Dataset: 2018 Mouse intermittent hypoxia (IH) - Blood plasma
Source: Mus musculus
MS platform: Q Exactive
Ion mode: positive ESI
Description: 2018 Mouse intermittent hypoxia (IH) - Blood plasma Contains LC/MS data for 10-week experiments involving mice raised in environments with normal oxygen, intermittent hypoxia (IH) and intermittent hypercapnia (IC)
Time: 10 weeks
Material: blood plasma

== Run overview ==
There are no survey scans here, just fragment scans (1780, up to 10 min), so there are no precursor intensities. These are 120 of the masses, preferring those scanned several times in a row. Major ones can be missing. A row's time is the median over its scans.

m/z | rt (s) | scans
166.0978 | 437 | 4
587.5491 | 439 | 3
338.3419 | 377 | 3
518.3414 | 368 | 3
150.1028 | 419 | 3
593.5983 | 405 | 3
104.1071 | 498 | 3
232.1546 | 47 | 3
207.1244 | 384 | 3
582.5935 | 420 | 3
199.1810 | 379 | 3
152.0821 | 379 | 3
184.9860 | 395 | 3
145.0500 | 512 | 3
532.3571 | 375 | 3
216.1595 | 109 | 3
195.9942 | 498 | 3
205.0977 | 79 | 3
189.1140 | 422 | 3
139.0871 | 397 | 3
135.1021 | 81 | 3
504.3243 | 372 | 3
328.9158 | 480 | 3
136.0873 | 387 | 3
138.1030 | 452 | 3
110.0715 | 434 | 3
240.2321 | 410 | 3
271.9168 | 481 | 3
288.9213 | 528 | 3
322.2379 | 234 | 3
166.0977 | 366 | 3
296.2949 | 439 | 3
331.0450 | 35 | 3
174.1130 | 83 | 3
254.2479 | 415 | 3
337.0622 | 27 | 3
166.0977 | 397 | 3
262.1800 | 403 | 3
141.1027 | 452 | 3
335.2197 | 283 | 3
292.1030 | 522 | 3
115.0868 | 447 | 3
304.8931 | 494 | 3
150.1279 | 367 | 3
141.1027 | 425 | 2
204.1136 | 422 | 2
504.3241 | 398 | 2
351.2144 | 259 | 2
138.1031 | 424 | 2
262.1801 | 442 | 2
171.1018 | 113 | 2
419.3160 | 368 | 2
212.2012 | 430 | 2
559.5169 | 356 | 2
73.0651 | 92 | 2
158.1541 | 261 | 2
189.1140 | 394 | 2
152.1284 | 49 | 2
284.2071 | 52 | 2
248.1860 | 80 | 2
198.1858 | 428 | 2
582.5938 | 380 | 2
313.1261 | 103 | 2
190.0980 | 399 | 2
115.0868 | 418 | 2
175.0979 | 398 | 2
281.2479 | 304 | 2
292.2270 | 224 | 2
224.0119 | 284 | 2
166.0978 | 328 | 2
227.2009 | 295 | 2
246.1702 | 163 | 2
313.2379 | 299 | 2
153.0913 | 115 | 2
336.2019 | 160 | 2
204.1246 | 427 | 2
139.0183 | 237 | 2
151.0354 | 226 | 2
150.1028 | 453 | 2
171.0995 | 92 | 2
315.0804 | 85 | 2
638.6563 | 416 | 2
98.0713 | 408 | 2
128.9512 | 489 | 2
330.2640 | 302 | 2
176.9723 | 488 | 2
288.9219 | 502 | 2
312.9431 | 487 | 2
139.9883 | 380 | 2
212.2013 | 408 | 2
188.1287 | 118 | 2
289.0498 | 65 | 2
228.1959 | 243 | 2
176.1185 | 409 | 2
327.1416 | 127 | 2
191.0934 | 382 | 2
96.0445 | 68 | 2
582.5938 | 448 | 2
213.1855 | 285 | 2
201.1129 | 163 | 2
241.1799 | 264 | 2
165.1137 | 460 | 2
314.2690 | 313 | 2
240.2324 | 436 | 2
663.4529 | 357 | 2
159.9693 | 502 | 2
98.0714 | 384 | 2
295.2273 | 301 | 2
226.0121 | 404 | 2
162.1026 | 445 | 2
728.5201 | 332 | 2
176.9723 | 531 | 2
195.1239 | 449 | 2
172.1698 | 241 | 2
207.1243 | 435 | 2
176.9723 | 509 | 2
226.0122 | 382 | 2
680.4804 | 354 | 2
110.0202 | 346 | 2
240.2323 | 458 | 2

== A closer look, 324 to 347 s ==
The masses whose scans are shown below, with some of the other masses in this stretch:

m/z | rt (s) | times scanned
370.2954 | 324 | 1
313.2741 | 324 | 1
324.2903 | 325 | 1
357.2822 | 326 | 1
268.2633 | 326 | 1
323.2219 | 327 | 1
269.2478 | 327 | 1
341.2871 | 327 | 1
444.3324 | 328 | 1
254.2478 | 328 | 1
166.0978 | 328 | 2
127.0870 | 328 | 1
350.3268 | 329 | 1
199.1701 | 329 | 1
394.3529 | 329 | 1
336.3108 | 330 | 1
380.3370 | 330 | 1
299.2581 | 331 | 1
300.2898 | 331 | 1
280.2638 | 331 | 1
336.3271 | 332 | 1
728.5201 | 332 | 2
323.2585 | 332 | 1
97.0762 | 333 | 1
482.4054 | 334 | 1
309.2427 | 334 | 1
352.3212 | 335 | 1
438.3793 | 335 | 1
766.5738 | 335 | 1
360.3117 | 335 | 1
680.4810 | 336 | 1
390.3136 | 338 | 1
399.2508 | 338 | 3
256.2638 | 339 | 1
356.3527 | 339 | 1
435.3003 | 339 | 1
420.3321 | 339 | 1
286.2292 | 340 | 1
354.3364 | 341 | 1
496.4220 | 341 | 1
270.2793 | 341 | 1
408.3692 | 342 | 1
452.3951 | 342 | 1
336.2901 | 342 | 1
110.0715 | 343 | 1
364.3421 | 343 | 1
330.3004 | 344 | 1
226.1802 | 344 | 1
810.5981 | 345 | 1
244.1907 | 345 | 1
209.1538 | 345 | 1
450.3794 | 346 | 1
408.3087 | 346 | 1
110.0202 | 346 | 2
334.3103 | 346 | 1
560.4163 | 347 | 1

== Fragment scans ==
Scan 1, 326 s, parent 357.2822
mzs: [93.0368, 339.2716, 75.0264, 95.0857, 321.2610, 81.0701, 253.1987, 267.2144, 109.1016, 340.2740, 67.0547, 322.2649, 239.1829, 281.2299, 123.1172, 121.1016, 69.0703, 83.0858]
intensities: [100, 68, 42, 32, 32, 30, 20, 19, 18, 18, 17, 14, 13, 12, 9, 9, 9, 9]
Best formula C21H40O2S as [M+H]+; not identified further.
Peak formulas, by exact mass:
67.0547 = C5H7+
69.0703 = C5H9+
75.0264 = C3H7S+
81.0701 = C6H9+
83.0858 = C6H11+
93.0368 = C3H9OS+
95.0857 = C7H11+
109.1016 = C8H13+
121.1016 = C9H13+
123.1172 = C9H15+
239.1829 = C15H27S+
253.1987 = C16H29S+
267.2144 = C17H31S+
281.2299 = C18H33S+
321.2610 = C21H37S+
339.2716 = C21H39OS+

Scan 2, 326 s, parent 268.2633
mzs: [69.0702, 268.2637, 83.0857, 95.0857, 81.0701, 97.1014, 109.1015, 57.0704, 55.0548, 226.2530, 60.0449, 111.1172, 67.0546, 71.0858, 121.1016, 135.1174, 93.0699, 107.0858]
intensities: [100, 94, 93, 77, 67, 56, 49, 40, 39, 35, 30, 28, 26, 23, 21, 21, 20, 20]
Ion formula C17H34NO+; adduct and structure open.
Peak formulas, by exact mass:
55.0548 = C4H7+
57.0704 = C4H9+
60.0449 = C2H6NO+
67.0546 = C5H7+
69.0702 = C5H9+
71.0858 = C5H11+
81.0701 = C6H9+
83.0857 = C6H11+
93.0699 = C7H9+
95.0857 = C7H11+
97.1014 = C7H13+
107.0858 = C8H11+
109.1015 = C8H13+
111.1172 = C8H15+
121.1016 = C9H13+
135.1174 = C10H15+
226.2530 = C15H32N+
268.2637 = C17H34NO+ (precursor)

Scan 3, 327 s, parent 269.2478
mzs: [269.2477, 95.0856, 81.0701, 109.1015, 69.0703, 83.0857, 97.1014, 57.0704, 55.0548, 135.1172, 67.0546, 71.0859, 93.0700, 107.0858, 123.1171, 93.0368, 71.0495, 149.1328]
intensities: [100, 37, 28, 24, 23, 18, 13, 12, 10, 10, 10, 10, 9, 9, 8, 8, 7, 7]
Ion formula C17H33O2+; adduct and structure open.
Peak formulas, by exact mass:
55.0548 = C4H7+
57.0704 = C4H9+
67.0546 = C5H7+
69.0703 = C5H9+
71.0495 = C4H7O+
71.0859 = C5H11+
81.0701 = C6H9+
83.0857 = C6H11+
93.0700 = C7H9+
95.0856 = C7H11+
97.1014 = C7H13+
107.0858 = C8H11+
109.1015 = C8H13+
123.1171 = C9H15+
135.1172 = C10H15+
269.2477 = C17H33O2+ (precursor)

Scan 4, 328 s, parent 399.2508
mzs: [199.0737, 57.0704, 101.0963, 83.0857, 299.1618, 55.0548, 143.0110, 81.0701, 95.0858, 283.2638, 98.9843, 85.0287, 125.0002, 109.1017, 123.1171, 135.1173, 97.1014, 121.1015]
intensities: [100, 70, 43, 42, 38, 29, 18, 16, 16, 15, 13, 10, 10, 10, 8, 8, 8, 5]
C18H39O7P, seen as [M+H]+; assigned to Tri(butoxyethyl)phosphate, CCCCOCCOP(=O)(OCCOCCCC)OCCOCCCC. Class: Organic phosphoric acids and derivatives.
Peak formulas, by exact mass:
55.0548 = C4H7+
57.0704 = C4H9+ from *CCCC
81.0701 = C6H9+
83.0857 = C6H11+
85.0287 = C4H5O2+
95.0858 = C7H11+
97.1014 = C7H13+
98.9843 = H4O4P+
101.0963 = C6H13O+ from *CCOCCCC
109.1017 = C8H13+
121.1015 = C9H13+
123.1171 = C9H15+
125.0002 = C2H6O4P+
135.1173 = C10H15+
143.0110 = C2H8O5P+
199.0737 = C6H16O5P+
299.1618 = C12H28O6P+ from *OP(=O)(OCCOCCCC)OCCOCCCC
Possible structures for C18H39O7P [M+H]+ (probability):
Tri(butoxyethyl)phosphate, CCCCOCCOP(=O)(OCCOCCCC)OCCOCCCC 93%
something else 7%

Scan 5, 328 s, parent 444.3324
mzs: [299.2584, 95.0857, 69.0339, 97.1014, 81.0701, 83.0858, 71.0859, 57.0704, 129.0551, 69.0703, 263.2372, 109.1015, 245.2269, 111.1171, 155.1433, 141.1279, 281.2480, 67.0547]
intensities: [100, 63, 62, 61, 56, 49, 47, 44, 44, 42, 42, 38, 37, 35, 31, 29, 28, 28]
Ion C24H46NO6+, likely [M+NH4]+ of C24H42O6; structure open.
Peak formulas, by exact mass:
57.0704 = C4H9+
67.0547 = C5H7+
69.0339 = C4H5O+
69.0703 = C5H9+
71.0859 = C5H11+
81.0701 = C6H9+
83.0858 = C6H11+
95.0857 = C7H11+
97.1014 = C7H13+
109.1015 = C8H13+
111.1171 = C8H15+
129.0551 = C6H9O3+
141.1279 = C9H17O+
155.1433 = C10H19O+
263.2372 = C18H31O+
281.2480 = C18H33O2+
299.2584 = C18H35O3+
Possible structures for C24H42O6 [M+NH4]+ (probability):
CCCCCCCCC1OC1CCCCCCCC(=O)OC1COC2C(O)COC12 (in silico) 11%
CCCCCCC(O)CC=CCCCCCCCC(=O)OC1COC2C(O)COC12 7%
something else 82%

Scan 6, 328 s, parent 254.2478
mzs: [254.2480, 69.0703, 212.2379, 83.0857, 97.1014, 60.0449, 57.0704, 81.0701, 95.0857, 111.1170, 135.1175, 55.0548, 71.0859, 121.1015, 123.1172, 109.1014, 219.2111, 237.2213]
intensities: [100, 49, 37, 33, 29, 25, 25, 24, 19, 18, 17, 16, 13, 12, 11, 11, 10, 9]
Ion formula C16H32NO+; adduct and structure open.
Peak formulas, by exact mass:
55.0548 = C4H7+
57.0704 = C4H9+
60.0449 = C2H6NO+
69.0703 = C5H9+
71.0859 = C5H11+
81.0701 = C6H9+
83.0857 = C6H11+
95.0857 = C7H11+
97.1014 = C7H13+
109.1014 = C8H13+
111.1170 = C8H15+
121.1015 = C9H13+
123.1172 = C9H15+
135.1175 = C10H15+
212.2379 = C14H30N+
219.2111 = C16H27+
237.2213 = C16H29O+
254.2480 = C16H32NO+ (precursor)

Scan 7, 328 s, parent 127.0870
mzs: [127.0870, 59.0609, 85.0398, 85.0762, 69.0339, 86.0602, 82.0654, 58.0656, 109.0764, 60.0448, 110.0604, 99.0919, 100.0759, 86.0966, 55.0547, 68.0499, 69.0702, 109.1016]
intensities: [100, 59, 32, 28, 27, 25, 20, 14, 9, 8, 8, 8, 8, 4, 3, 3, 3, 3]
Ion formula C6H11N2O+; adduct and structure open.
Peak formulas, by exact mass:
55.0547 = C4H7+
58.0656 = C3H8N+
59.0609 = C2H7N2+
60.0448 = C2H6NO+
68.0499 = C4H6N+
69.0339 = C4H5O+
69.0702 = C5H9+
82.0654 = C5H8N+
85.0398 = C3H5N2O+
85.0762 = C4H9N2+
86.0602 = C4H8NO+
99.0919 = C5H11N2+
100.0759 = C5H10NO+
109.0764 = C6H9N2+
110.0604 = C6H8NO+
127.0870 = C6H11N2O+ (precursor)

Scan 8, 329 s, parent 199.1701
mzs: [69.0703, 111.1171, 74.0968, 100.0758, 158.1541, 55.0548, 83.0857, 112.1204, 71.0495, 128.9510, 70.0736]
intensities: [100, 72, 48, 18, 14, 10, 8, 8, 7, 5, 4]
Ion C12H23O2+, likely [M+H]+ of C12H22O2; structure open.
Peak formulas, by exact mass:
55.0548 = C4H7+
69.0703 = C5H9+
71.0495 = C4H7O+
83.0857 = C6H11+
111.1171 = C8H15+

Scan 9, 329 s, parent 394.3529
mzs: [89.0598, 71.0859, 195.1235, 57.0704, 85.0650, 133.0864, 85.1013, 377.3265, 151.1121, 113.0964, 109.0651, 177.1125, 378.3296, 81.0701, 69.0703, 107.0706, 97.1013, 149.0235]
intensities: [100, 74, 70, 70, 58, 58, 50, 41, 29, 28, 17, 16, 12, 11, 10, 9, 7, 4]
Ion C21H48NO5+, likely [M+NH4]+ of C21H44O5; structure open. Class: Organooxygen compounds.
Peak formulas, by exact mass:
57.0704 = C4H9+
69.0703 = C5H9+
71.0859 = C5H11+
81.0701 = C6H9+
85.0650 = C5H9O+
85.1013 = C6H13+
97.1013 = C7H13+
107.0706 = C4H11O3+
109.0651 = C7H9O+
113.0964 = C7H13O+
151.1121 = C10H15O+
195.1235 = C8H19O5+
377.3265 = C21H45O5+

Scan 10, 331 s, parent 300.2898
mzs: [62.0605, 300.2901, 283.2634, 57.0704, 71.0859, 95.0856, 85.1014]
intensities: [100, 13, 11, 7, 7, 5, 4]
[M+H]+ of Palmitoylethanolamide (C18H37NO2); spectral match. CCCCCCCCCCCCCCCC(=O)NCCO In shorthand, NAE 16:0. Chain isomers are possible. Compound class: Carboximidic acids and derivatives.
Peak formulas, by exact mass:
57.0704 = C4H9+
62.0605 = C2H8NO+
71.0859 = C5H11+
85.1014 = C6H13+
95.0856 = C7H11+
283.2634 = C18H35O2+
300.2901 = C18H38NO2+ (precursor)

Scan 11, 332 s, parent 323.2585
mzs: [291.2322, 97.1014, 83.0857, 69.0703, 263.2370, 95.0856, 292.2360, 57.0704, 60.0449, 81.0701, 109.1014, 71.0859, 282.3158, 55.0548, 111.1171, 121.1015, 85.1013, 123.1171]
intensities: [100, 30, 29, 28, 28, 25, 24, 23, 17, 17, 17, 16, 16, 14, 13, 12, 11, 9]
Ion formula C20H35O3+; adduct and structure open.
Peak formulas, by exact mass:
55.0548 = C4H7+
57.0704 = C4H9+
69.0703 = C5H9+
71.0859 = C5H11+
81.0701 = C6H9+
83.0857 = C6H11+
85.1013 = C6H13+
95.0856 = C7H11+
97.1014 = C7H13+
109.1014 = C8H13+
111.1171 = C8H15+
121.1015 = C9H13+
123.1171 = C9H15+
263.2370 = C18H31O+
291.2322 = C19H31O2+

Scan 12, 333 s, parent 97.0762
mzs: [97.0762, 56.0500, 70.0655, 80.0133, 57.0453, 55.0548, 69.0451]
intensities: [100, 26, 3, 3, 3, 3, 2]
Ion formula C5H9N2+; adduct and structure open. Class: Azoles.
Peak formulas, by exact mass:
55.0548 = C4H7+
56.0500 = C3H6N+
57.0453 = C2H5N2+
69.0451 = C3H5N2+
70.0655 = C4H8N+
97.0762 = C5H9N2+ (precursor)

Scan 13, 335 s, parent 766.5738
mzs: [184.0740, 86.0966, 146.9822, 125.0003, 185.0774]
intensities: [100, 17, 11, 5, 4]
Ion formula C44H81NO7P+; adduct and structure open. Class: Glycerophospholipids.
Peak formulas, by exact mass:
86.0966 = C5H12N+
125.0003 = C2H6O4P+
184.0740 = C5H15NO4P+

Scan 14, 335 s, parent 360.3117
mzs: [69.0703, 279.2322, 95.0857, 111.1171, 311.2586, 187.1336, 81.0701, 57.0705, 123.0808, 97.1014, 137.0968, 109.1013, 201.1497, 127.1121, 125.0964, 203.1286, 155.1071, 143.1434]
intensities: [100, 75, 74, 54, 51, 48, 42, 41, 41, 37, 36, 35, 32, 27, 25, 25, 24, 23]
Ion C20H42NO4+, likely [M+NH4]+ of C20H38O4; structure open.
Peak formulas, by exact mass:
57.0705 = C4H9+
69.0703 = C5H9+
81.0701 = C6H9+
95.0857 = C7H11+
97.1014 = C7H13+
109.1013 = C8H13+
111.1171 = C8H15+
123.0808 = C8H11O+
125.0964 = C8H13O+
127.1121 = C8H15O+
137.0968 = C9H13O+
143.1434 = C9H19O+
155.1071 = C9H15O2+
187.1336 = C10H19O3+
201.1497 = C11H21O3+
203.1286 = C10H19O4+
279.2322 = C18H31O2+
311.2586 = C19H35O3+

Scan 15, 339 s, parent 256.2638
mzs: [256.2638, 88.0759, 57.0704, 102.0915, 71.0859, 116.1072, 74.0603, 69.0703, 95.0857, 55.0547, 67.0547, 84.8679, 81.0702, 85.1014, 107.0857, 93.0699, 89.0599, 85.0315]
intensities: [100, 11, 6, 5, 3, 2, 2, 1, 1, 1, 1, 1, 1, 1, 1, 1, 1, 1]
C16H33NO, seen as [M+H]+. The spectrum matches Palmitamide, CCCCCCCCCCCCCCCC(N)=O (MSI level 2). In shorthand, FA 16:0 amide. The spectrum does not place double bonds or branches. Belongs to Lipids and lipid-like molecules / Fatty Acyls.
Peak formulas, by exact mass:
55.0547 = C4H7+
57.0704 = C4H9+
67.0547 = C5H7+
69.0703 = C5H9+
71.0859 = C5H11+
74.0603 = C3H8NO+
81.0702 = C6H9+
85.1014 = C6H13+
88.0759 = C4H10NO+
95.0857 = C7H11+
102.0915 = C5H12NO+
116.1072 = C6H14NO+
256.2638 = C16H34NO+ (precursor)

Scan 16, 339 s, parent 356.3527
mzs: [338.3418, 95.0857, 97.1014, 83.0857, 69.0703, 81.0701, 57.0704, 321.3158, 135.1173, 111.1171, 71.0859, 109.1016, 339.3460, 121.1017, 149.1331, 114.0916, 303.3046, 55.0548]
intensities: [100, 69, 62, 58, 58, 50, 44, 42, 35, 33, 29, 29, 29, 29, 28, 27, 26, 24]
Ion C22H46NO2+, likely [M+H]+ of C22H45NO2; structure open. Class: Fatty Acyls.
Peak formulas, by exact mass:
55.0548 = C4H7+
57.0704 = C4H9+
69.0703 = C5H9+
71.0859 = C5H11+
81.0701 = C6H9+
83.0857 = C6H11+
95.0857 = C7H11+
97.1014 = C7H13+
109.1016 = C8H13+
111.1171 = C8H15+
114.0916 = C6H12NO+
121.1017 = C9H13+
135.1173 = C10H15+
149.1331 = C11H17+
303.3046 = C22H39+
321.3158 = C22H41O+
338.3418 = C22H44NO+

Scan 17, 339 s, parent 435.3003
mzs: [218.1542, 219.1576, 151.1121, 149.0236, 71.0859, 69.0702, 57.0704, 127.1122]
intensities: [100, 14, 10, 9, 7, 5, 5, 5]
Tentative composition C28H39N2O2+.
Peak formulas, by exact mass:
57.0704 = C4H9+
69.0702 = C5H9+
71.0859 = C5H11+
127.1122 = C8H15O+
151.1121 = C10H15O+
218.1542 = C14H20NO+

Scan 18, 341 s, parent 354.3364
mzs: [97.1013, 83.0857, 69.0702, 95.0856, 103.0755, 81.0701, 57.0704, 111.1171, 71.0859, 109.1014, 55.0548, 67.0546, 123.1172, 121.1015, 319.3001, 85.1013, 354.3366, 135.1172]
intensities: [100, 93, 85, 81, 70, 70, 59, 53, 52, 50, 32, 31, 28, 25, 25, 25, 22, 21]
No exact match. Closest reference: FA 22:1 amide ([M+H]+ 338.3417), shifted by +15.9949 (+O). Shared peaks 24, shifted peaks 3. Likely C22H43NO2, observed as [M+H]+. The scaffold is a hypothesis.
Peak formulas, by exact mass:
55.0548 = C4H7+
57.0704 = C4H9+
67.0546 = C5H7+
69.0702 = C5H9+
71.0859 = C5H11+
81.0701 = C6H9+
83.0857 = C6H11+
85.1013 = C6H13+
95.0856 = C7H11+
97.1013 = C7H13+
109.1014 = C8H13+
111.1171 = C8H15+
121.1015 = C9H13+
123.1172 = C9H15+
135.1172 = C10H15+
319.3001 = C22H39O+
354.3366 = C22H44NO2+ (precursor)

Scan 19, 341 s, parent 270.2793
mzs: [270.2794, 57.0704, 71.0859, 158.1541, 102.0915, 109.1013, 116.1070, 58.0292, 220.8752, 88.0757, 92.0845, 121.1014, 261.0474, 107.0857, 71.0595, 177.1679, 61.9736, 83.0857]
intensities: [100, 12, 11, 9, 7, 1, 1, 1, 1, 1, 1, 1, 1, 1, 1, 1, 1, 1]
Ion C17H36NO+, likely [M+H]+ of C17H35NO; structure open.
Peak formulas, by exact mass:
57.0704 = C4H9+
58.0292 = C2H4NO+
71.0859 = C5H11+
83.0857 = C6H11+
88.0757 = C4H10NO+
102.0915 = C5H12NO+
107.0857 = C8H11+
109.1013 = C8H13+
116.1070 = C6H14NO+
121.1014 = C9H13+
158.1541 = C9H20NO+
270.2794 = C17H36NO+ (precursor)
Possible structures for C17H35NO [M+H]+ (probability):
N,N-bis(2-ethylhexyl)formamide, CCCCC(CC)CN(C=O)CC(CC)CCCC 28%
N,N-dioctylformamide, CCCCCCCCN(C=O)CCCCCCCC 6%
N-octylnonanamide, CCCCCCCCNC(=O)CCCCCCCC 4%
something else 62%

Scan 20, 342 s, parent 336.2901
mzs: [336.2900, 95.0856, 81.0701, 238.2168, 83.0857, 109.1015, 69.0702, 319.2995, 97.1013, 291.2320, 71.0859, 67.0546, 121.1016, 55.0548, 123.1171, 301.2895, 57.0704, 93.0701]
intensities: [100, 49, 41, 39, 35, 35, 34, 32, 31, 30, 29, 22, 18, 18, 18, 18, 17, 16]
Ion formula C21H38NO2+; adduct and structure open.
Peak formulas, by exact mass:
55.0548 = C4H7+
57.0704 = C4H9+
67.0546 = C5H7+
69.0702 = C5H9+
71.0859 = C5H11+
81.0701 = C6H9+
83.0857 = C6H11+
93.0701 = C7H9+
95.0856 = C7H11+
97.1013 = C7H13+
109.1015 = C8H13+
121.1016 = C9H13+
123.1171 = C9H15+
238.2168 = C15H28NO+
291.2320 = C19H31O2+
336.2900 = C21H38NO2+ (precursor)

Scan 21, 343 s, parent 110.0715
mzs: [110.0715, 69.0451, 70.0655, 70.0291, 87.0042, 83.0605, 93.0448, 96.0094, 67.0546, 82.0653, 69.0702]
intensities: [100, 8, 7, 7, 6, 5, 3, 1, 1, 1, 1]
Ion formula C5H8N3+; adduct and structure open.
Peak formulas, by exact mass:
69.0451 = C3H5N2+
70.0655 = C4H8N+
83.0605 = C4H7N2+
93.0448 = C5H5N2+
110.0715 = C5H8N3+ (precursor)

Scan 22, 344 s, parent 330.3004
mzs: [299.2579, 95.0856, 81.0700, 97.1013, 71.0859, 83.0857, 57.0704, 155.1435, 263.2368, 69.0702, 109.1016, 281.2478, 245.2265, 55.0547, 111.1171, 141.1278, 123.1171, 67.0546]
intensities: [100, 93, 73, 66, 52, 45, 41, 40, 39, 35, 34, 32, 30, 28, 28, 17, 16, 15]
Ion formula C19H40NO3+; adduct and structure open.
Peak formulas, by exact mass:
55.0547 = C4H7+
57.0704 = C4H9+
67.0546 = C5H7+
69.0702 = C5H9+
71.0859 = C5H11+
81.0700 = C6H9+
83.0857 = C6H11+
95.0856 = C7H11+
97.1013 = C7H13+
109.1016 = C8H13+
111.1171 = C8H15+
123.1171 = C9H15+
141.1278 = C9H17O+
155.1435 = C10H19O+
245.2265 = C18H29+
263.2368 = C18H31O+
281.2478 = C18H33O2+
299.2579 = C18H35O3+

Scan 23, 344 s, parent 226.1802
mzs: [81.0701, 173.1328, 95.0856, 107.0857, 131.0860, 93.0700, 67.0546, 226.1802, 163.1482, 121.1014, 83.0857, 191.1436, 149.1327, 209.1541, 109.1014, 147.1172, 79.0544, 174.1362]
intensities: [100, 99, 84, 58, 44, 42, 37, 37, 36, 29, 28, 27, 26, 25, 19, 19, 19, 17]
Level 3: related to the [M+H-H2O]+ ion of Brassylic acid, O=C(O)CCCCCCCCCCCC(=O)O, with +HN -O (-0.9840 Da). (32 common, 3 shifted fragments) Ion formula C13H24NO2+. Reads as O replaced by NH (such as acid to amide). The link is tentative.
Peak formulas, by exact mass:
79.0544 = C6H7+
81.0701 = C6H9+
83.0857 = C6H11+
93.0700 = C7H9+
95.0856 = C7H11+
107.0857 = C8H11+
109.1014 = C8H13+
121.1014 = C9H13+
131.0860 = C10H11+
147.1172 = C11H15+
149.1327 = C11H17+
163.1482 = C12H19+
173.1328 = C13H17+
191.1436 = C13H19O+
209.1541 = C13H21O2+
226.1802 = C13H24NO2+ (precursor)

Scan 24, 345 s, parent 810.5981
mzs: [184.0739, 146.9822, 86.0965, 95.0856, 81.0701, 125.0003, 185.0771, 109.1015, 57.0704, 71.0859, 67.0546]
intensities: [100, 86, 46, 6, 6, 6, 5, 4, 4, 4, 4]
Tentative composition C46H85NO8P+. This scan alone may not settle the call.
Peak formulas, by exact mass:
57.0704 = C4H9+
67.0546 = C5H7+
71.0859 = C5H11+
81.0701 = C6H9+
86.0965 = C5H12N+
95.0856 = C7H11+
109.1015 = C8H13+
125.0003 = C2H6O4P+
184.0739 = C5H15NO4P+

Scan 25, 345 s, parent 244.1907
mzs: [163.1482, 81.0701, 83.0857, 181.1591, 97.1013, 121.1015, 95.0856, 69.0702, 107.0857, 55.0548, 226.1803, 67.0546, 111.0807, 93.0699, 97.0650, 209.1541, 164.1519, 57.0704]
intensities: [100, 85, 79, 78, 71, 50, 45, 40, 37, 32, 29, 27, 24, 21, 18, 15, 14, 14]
Ion C13H26NO3+, likely [M+H]+ of C13H25NO3; structure open. Class: Fatty Acyls.
Peak formulas, by exact mass:
55.0548 = C4H7+
57.0704 = C4H9+
67.0546 = C5H7+
69.0702 = C5H9+
81.0701 = C6H9+
83.0857 = C6H11+
93.0699 = C7H9+
95.0856 = C7H11+
97.0650 = C6H9O+
97.1013 = C7H13+
107.0857 = C8H11+
111.0807 = C7H11O+
121.1015 = C9H13+
163.1482 = C12H19+
181.1591 = C12H21O+
209.1541 = C13H21O2+
226.1803 = C13H24NO2+
Possible structures for C13H25NO3 [M+H]+ (probability):
13-amino-13-oxotridecanoic acid, NC(=O)CCCCCCCCCCCC(=O)O (in silico) 13%
something else 87%

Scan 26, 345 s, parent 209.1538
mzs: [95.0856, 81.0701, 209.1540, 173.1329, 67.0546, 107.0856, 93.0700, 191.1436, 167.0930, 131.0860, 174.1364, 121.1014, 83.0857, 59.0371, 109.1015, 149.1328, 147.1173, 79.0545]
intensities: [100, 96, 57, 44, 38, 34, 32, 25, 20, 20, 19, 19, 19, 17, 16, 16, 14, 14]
Ion formula C13H21O2+; adduct and structure open.
Peak formulas, by exact mass:
67.0546 = C5H7+
79.0545 = C6H7+
81.0701 = C6H9+
83.0857 = C6H11+
93.0700 = C7H9+
95.0856 = C7H11+
107.0856 = C8H11+
109.1015 = C8H13+
121.1014 = C9H13+
131.0860 = C10H11+
147.1173 = C11H15+
149.1328 = C11H17+
173.1329 = C13H17+
191.1436 = C13H19O+
209.1540 = C13H21O2+ (precursor)

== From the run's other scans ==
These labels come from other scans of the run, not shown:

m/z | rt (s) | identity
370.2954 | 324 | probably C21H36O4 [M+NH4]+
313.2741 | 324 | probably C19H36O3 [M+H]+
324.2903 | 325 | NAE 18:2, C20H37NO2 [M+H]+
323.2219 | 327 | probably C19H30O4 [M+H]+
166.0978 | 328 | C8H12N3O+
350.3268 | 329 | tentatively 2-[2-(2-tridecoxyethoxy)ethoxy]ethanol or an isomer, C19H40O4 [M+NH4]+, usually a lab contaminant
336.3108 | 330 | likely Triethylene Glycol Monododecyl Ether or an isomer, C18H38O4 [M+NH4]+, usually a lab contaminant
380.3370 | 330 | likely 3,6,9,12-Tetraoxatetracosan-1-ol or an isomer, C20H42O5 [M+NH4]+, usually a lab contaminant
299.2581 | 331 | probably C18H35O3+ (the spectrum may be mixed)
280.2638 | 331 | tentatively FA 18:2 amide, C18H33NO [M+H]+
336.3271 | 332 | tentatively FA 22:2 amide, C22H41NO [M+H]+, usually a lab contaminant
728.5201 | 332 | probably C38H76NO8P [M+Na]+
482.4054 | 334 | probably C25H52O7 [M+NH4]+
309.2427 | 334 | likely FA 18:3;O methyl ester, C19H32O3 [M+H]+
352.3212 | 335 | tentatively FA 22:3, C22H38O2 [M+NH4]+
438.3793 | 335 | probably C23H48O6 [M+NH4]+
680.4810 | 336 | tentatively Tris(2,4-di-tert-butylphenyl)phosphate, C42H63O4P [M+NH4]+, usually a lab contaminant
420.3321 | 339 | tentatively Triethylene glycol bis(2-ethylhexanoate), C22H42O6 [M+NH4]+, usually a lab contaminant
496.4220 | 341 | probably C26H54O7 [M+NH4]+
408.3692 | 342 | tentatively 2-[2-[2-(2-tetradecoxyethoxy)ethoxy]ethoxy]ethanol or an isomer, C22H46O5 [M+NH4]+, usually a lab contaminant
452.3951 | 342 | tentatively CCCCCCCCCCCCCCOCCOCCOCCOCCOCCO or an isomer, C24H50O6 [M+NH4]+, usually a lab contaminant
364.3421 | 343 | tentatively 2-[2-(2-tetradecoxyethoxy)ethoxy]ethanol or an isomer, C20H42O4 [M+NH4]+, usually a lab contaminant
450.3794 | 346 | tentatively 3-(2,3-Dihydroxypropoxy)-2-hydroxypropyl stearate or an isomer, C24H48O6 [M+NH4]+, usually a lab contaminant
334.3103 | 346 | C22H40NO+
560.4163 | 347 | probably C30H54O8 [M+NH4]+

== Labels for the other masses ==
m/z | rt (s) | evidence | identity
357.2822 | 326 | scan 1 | probably C21H40O2S [M+H]+
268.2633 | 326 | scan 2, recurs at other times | C17H34NO+ (perhaps background, or a peak's tail)
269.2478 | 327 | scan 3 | C17H33O2+
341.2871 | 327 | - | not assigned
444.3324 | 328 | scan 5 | probably C24H42O6 [M+NH4]+
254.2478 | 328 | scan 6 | C16H32NO+
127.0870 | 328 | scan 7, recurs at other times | C6H11N2O+ (perhaps background, or a peak's tail)
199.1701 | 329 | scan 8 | probably C12H22O2 [M+H]+
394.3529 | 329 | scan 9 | probably C21H44O5 [M+NH4]+
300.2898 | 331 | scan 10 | putatively Palmitoylethanolamide or an isomer, C18H37NO2 [M+H]+
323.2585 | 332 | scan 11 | C20H35O3+
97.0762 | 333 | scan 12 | C5H9N2+
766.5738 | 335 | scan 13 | C44H81NO7P+
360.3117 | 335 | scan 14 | probably C20H38O4 [M+NH4]+
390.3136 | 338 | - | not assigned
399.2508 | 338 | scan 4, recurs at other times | Tri(butoxyethyl)phosphate, C18H39O7P [M+H]+, usually a lab contaminant (perhaps background, or a peak's tail)
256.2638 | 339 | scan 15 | putatively Palmitamide or an isomer, C16H33NO [M+H]+, usually a lab contaminant
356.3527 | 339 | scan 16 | probably C22H45NO2 [M+H]+
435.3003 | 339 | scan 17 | tentatively C28H39N2O2+
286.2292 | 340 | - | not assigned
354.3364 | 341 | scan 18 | probably C22H43NO2 [M+H]+
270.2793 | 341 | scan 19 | probably C17H35NO [M+H]+
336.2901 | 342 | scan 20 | C21H38NO2+
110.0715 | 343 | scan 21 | C5H8N3+
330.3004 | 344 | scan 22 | C19H40NO3+
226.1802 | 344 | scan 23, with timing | probably [M+H-H2O]+ of the molecule that gives 244.1907 (C13H25NO3)
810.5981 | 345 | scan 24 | tentatively C46H85NO8P+
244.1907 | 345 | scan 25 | probably C13H25NO3 [M+H]+
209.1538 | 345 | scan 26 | C13H21O2+
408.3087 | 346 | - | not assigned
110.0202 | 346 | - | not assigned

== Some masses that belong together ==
- At 345 s, 2 masses probably come from one molecule, C13H25NO3: 244.1907 [M+H]+ and 226.1802 [M+H-H2O]+.